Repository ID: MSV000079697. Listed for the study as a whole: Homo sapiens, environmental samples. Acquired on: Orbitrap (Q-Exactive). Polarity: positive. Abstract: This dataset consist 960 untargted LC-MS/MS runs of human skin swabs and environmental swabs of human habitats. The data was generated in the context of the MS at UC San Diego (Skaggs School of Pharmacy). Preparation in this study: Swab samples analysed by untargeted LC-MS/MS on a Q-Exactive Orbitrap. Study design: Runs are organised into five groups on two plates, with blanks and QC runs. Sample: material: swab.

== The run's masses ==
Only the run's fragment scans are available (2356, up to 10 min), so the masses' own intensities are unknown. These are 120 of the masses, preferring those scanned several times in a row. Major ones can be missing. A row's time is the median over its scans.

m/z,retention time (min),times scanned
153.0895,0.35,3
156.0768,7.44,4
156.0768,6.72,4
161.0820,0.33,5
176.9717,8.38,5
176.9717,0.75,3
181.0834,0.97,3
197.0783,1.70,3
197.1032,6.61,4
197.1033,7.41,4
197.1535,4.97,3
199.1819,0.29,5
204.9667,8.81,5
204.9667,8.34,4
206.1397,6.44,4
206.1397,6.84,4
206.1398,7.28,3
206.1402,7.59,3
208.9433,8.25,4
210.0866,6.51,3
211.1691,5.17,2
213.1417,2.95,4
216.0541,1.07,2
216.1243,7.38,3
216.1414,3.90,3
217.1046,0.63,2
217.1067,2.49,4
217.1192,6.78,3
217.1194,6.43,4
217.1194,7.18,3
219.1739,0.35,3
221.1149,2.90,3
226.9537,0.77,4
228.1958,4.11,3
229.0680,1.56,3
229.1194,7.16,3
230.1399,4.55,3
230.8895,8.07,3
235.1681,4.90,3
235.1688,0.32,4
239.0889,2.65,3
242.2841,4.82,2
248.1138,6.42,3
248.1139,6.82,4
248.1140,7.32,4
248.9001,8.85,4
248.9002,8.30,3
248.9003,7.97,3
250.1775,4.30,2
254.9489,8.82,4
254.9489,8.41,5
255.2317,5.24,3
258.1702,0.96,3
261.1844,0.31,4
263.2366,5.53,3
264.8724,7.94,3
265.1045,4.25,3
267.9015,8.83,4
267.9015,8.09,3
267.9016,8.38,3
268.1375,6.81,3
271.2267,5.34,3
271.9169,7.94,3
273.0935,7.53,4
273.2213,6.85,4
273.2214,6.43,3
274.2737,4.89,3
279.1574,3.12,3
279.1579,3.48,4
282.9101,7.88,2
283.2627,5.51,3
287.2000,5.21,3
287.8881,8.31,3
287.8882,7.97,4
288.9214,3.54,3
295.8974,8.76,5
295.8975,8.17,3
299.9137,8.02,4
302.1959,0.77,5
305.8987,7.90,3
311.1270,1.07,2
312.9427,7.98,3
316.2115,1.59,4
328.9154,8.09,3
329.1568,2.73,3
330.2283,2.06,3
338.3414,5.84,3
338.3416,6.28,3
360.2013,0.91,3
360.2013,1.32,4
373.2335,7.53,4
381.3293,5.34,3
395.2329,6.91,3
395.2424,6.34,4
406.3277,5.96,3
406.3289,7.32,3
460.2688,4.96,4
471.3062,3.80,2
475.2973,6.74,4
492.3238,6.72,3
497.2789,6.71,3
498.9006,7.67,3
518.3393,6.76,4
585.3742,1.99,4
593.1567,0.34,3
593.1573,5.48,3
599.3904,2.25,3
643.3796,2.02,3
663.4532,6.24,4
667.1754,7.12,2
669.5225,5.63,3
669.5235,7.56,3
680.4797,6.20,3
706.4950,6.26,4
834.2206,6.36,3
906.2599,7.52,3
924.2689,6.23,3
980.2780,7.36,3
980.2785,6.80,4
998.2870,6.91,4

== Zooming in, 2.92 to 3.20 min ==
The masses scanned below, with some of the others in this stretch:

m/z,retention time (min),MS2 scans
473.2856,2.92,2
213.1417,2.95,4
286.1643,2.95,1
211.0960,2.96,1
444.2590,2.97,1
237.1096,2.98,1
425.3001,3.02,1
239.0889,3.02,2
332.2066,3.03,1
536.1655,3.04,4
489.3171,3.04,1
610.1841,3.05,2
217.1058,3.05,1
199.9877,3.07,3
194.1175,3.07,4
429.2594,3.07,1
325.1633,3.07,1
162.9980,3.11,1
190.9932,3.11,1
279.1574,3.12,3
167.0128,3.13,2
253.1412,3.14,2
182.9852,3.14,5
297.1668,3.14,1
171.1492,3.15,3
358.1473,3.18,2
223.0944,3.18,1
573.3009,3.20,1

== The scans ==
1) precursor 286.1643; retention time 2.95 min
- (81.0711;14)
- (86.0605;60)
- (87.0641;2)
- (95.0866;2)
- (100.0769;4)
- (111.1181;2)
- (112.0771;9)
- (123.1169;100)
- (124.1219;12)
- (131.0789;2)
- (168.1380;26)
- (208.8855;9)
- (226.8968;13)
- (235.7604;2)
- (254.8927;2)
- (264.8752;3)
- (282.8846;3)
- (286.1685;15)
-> Ranked ion formulas (unconfirmed): C14H24NO5+, score 0.57. Assuming C14H24NO5+: assigned ions: 168.1380 C10H18NO+, 123.1169 C9H15+, 86.0605 C4H8NO+. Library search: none.

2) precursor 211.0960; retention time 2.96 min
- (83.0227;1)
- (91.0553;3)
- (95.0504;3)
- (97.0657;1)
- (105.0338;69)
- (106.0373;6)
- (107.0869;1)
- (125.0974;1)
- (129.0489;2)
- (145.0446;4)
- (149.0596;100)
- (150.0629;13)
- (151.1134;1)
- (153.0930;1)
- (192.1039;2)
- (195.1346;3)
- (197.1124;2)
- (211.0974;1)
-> Tentatively 2-(2-Hydroxyethoxy)ethyl benzoate, O=C(OCCOCCO)c1ccccc1 (C11H14O4, [M+H]+). A better scan would help confirm this. Confidence 0.55.
Chance of each structure for C11H14O4 [M+H]+:
- 2-(2-Hydroxyethoxy)ethyl benzoate, O=C(OCCOCCO)c1ccccc1: 0.55
- other: 0.45

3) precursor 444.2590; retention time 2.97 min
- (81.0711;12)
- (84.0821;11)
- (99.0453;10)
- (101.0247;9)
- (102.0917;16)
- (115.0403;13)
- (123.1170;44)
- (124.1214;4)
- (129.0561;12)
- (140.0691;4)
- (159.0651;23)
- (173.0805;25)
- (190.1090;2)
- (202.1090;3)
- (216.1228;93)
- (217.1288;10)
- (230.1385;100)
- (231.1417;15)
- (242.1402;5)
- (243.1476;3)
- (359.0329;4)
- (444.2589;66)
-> Assigned product ions: 230.1385 C11H20NO4+, 216.1228 C10H18NO4+. Ion formula probably C22H38NO8+. Confidence 0.69.
Chance of each structure for C22H37NO8 [M+H]+:
- CCOC(=O)CCC(=O)OCCN1C(C)(C)CC(OC(=O)CCC(=O)OC)CC1(C)C (in silico): 0.12
- other: 0.88

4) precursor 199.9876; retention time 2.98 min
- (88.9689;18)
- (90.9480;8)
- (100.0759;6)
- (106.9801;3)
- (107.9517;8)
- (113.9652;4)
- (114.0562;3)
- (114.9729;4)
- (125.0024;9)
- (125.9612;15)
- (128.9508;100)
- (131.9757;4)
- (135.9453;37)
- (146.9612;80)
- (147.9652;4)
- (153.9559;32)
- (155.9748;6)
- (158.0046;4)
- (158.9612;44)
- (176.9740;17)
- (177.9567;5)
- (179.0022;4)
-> Reads as inorganic or metal-containing ion. Confidence 0.80.

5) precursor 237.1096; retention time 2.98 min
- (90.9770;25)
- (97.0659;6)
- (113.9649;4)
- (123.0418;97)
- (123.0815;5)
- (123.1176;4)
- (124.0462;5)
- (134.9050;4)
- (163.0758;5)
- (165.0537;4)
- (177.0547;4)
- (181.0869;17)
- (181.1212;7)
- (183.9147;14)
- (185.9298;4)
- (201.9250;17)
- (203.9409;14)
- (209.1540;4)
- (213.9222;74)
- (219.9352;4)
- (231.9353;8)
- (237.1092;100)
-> The ion is C11H18NaO4+. May be an in-source fragment.

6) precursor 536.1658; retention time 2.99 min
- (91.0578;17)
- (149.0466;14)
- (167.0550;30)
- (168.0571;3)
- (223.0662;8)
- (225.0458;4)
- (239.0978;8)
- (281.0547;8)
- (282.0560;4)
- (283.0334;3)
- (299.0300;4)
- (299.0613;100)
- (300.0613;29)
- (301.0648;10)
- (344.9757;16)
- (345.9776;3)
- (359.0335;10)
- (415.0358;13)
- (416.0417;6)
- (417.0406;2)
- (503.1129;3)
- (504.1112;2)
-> Reads as siloxane background ion. Confidence 0.95.

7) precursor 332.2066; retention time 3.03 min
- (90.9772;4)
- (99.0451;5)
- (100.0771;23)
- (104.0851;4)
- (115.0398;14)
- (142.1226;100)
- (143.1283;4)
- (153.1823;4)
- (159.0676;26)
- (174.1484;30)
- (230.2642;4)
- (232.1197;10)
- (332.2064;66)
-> Ion formula probably C16H30NO6+. Confidence 0.83.

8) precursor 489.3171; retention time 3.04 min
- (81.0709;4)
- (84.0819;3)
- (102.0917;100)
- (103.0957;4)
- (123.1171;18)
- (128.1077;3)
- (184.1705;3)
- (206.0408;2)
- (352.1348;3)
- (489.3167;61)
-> Small ions: 123.1171 C9H15+, 102.0917 C5H12NO+. Ranked ion formulas (unconfirmed): C24H45N2O8+, score 0.31. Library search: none.

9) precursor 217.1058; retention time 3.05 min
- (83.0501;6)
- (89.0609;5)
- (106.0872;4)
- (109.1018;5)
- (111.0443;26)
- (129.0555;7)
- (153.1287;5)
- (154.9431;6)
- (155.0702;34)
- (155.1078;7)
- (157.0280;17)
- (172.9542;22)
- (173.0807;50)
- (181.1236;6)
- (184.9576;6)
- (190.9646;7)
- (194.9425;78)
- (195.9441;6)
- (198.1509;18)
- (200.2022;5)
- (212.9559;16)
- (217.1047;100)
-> Small ions: 155.0702 C8H11O3+, 111.0443 C6H7O2+, 109.1018 C8H13+. No formula scored well. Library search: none.

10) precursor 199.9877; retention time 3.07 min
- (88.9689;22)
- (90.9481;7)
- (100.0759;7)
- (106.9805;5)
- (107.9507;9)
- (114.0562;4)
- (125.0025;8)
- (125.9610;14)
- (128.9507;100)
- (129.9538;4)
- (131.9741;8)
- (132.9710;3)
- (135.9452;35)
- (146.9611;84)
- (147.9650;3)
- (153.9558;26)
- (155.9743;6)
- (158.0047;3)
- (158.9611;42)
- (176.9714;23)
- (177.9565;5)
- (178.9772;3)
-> Reads as inorganic or metal-containing ion. Confidence 0.80.

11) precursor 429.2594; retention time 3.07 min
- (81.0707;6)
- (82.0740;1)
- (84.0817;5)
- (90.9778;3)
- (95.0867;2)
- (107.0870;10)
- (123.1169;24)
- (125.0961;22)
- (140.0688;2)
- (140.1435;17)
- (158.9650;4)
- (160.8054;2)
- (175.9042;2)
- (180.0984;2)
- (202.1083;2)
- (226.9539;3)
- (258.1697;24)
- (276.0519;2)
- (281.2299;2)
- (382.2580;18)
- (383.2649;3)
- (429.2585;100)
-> Small ions: 140.1435 C9H18N+, 125.0961 C8H13O+, 123.1169 C9H15+. Ranked ion formulas (unconfirmed): C21H37N2O7+, score 0.17. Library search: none.

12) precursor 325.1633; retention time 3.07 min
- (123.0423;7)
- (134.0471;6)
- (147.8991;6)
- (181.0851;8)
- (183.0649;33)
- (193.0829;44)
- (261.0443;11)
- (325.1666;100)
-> Ranked ion formulas (unconfirmed): C11H26N4O5P+, score 0.33. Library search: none.

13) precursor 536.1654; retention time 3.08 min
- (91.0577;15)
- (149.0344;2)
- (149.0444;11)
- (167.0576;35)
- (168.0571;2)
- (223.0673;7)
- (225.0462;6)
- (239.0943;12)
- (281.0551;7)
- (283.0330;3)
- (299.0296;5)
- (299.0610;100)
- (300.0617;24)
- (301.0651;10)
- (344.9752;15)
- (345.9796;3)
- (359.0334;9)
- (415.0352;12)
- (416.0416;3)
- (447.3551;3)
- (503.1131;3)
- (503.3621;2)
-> Reads as siloxane background ion. Confidence 0.95.

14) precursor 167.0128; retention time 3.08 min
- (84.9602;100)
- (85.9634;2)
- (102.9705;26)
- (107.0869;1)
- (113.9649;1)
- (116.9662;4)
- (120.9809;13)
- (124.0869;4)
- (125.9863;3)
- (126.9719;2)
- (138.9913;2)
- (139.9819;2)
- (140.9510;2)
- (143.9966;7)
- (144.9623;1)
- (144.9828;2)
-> Reads as inorganic or metal-containing ion. Confidence 0.80.

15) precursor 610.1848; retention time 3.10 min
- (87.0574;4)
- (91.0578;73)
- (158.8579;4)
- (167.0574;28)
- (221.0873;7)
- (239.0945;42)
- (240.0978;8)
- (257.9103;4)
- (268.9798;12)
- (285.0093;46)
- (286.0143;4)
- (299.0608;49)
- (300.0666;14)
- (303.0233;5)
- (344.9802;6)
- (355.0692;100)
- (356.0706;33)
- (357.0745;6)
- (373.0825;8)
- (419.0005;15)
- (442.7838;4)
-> Reads as siloxane background ion. Confidence 0.95.

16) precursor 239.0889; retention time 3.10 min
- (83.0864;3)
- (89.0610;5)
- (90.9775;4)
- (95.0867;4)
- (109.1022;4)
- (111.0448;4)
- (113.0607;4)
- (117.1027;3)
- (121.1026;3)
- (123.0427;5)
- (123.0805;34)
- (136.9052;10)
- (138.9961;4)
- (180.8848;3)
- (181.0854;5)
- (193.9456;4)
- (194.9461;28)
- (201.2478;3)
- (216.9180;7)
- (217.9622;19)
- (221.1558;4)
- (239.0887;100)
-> The ion is C10H16NaO5+. Another ion of the same compound would help confirm this.

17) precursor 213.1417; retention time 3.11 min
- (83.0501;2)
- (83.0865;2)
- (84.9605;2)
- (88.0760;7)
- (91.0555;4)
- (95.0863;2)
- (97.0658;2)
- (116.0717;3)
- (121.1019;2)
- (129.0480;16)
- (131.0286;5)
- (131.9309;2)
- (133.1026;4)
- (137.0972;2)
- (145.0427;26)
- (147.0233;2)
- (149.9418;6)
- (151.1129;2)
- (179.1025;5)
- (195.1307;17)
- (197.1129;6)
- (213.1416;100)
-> Neutral losses: H2O to 195.1307. Small ions: 121.1019 C9H13+. No formula scored well. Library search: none.

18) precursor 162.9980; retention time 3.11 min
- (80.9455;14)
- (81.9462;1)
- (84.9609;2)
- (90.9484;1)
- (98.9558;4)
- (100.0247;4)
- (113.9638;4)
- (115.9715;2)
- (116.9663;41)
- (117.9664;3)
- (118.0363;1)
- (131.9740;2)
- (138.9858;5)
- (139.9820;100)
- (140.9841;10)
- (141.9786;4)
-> Reads as inorganic or metal-containing ion. Confidence 0.80.

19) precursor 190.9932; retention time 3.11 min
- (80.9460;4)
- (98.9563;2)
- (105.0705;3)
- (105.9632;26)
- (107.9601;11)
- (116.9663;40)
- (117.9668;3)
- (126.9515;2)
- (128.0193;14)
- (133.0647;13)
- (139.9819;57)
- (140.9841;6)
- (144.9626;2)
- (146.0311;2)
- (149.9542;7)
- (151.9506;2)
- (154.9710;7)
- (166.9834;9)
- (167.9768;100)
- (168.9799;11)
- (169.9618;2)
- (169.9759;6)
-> Reads as inorganic or metal-containing ion. Confidence 0.80.

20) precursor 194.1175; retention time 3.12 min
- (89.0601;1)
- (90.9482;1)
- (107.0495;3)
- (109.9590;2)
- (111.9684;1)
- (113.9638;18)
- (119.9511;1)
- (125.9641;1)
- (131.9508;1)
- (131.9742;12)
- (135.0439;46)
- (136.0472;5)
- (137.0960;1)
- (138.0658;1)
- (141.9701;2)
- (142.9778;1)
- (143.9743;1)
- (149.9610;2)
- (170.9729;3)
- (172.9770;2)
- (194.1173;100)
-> Neutral losses: C3H9N to 135.0439. Ion formula probably C11H16NO2+. Confidence 0.85.
Chance of each structure for C11H16NO2 [M]+:
- (4-carboxyphenyl)methyl-trimethylazanium, C[N+](C)(C)Cc1ccc(C(=O)O)cc1: 0.12
- other: 0.88

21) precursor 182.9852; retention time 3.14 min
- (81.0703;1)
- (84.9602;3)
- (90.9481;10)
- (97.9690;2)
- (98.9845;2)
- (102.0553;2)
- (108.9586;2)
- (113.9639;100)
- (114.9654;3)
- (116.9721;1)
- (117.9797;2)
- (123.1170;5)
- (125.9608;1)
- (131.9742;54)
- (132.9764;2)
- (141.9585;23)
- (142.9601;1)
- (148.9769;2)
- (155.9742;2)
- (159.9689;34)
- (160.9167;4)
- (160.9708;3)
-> Reads as inorganic or metal-containing ion. Confidence 0.80.

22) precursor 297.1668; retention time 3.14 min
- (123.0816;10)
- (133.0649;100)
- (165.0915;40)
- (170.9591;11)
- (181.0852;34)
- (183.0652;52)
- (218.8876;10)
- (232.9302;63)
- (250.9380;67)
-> Reads as inorganic or metal-containing ion. A better scan would help confirm this. Confidence 0.78.

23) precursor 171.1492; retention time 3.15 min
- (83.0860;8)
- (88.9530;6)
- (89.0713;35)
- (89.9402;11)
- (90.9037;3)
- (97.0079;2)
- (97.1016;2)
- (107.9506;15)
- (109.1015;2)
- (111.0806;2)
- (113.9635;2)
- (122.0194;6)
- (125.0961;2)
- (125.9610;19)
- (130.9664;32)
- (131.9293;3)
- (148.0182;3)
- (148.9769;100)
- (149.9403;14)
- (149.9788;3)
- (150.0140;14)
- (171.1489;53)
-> The ion is C9H19N2O+. A better scan would help confirm this. Some main peaks are unassigned, so the spectrum may be mixed.

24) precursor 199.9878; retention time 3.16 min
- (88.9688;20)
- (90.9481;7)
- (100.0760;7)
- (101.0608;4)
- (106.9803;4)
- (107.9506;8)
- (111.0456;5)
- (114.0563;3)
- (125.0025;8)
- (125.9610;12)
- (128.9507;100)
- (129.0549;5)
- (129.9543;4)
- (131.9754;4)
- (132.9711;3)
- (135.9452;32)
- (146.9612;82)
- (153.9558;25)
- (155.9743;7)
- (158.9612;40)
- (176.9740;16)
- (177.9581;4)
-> Reads as inorganic or metal-containing ion. Confidence 0.80.

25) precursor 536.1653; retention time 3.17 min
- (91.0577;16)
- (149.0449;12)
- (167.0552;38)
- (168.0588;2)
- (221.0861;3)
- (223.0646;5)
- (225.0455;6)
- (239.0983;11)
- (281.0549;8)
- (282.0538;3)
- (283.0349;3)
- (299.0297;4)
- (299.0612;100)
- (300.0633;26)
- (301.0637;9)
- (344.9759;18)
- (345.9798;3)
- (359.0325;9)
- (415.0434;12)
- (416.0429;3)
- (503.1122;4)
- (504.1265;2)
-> Reads as siloxane background ion. Confidence 0.95.

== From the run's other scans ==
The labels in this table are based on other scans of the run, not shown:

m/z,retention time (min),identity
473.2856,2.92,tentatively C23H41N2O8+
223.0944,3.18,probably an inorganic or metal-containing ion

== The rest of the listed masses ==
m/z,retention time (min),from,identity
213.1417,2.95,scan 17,not assigned
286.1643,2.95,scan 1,not assigned
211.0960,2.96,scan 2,"tentatively 2-(2-Hydroxyethoxy)ethyl benzoate, C11H14O4 [M+H]+, usually a lab contaminant"
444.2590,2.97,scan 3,tentatively C22H38NO8+
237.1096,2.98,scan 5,probably C11H18NaO4+
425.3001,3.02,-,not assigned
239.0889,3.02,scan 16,probably C10H16NaO5+
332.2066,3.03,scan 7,tentatively C16H30NO6+
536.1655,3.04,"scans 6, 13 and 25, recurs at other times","probably a siloxane background ion (perhaps background, or a peak's tail)"
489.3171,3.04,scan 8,not assigned
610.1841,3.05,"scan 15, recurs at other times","probably a siloxane background ion (perhaps background, or a peak's tail)"
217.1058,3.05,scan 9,not assigned
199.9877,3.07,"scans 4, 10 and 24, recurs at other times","probably an inorganic or metal-containing ion (perhaps background, or a peak's tail)"
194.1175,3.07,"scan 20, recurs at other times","tentatively C11H16NO2+ (perhaps background, or a peak's tail)"
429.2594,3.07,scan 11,not assigned
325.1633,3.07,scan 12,not assigned
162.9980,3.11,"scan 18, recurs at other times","probably an inorganic or metal-containing ion (perhaps background, or a peak's tail)"
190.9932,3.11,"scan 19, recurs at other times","probably an inorganic or metal-containing ion (perhaps background, or a peak's tail)"
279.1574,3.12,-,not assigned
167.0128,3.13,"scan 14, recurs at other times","probably an inorganic or metal-containing ion (perhaps background, or a peak's tail)"
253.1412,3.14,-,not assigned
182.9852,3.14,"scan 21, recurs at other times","probably an inorganic or metal-containing ion (perhaps background, or a peak's tail)"
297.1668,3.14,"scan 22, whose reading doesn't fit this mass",not assigned
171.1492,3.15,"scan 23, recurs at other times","probably C9H19N2O+ (the spectrum may be mixed) (perhaps background, or a peak's tail)"
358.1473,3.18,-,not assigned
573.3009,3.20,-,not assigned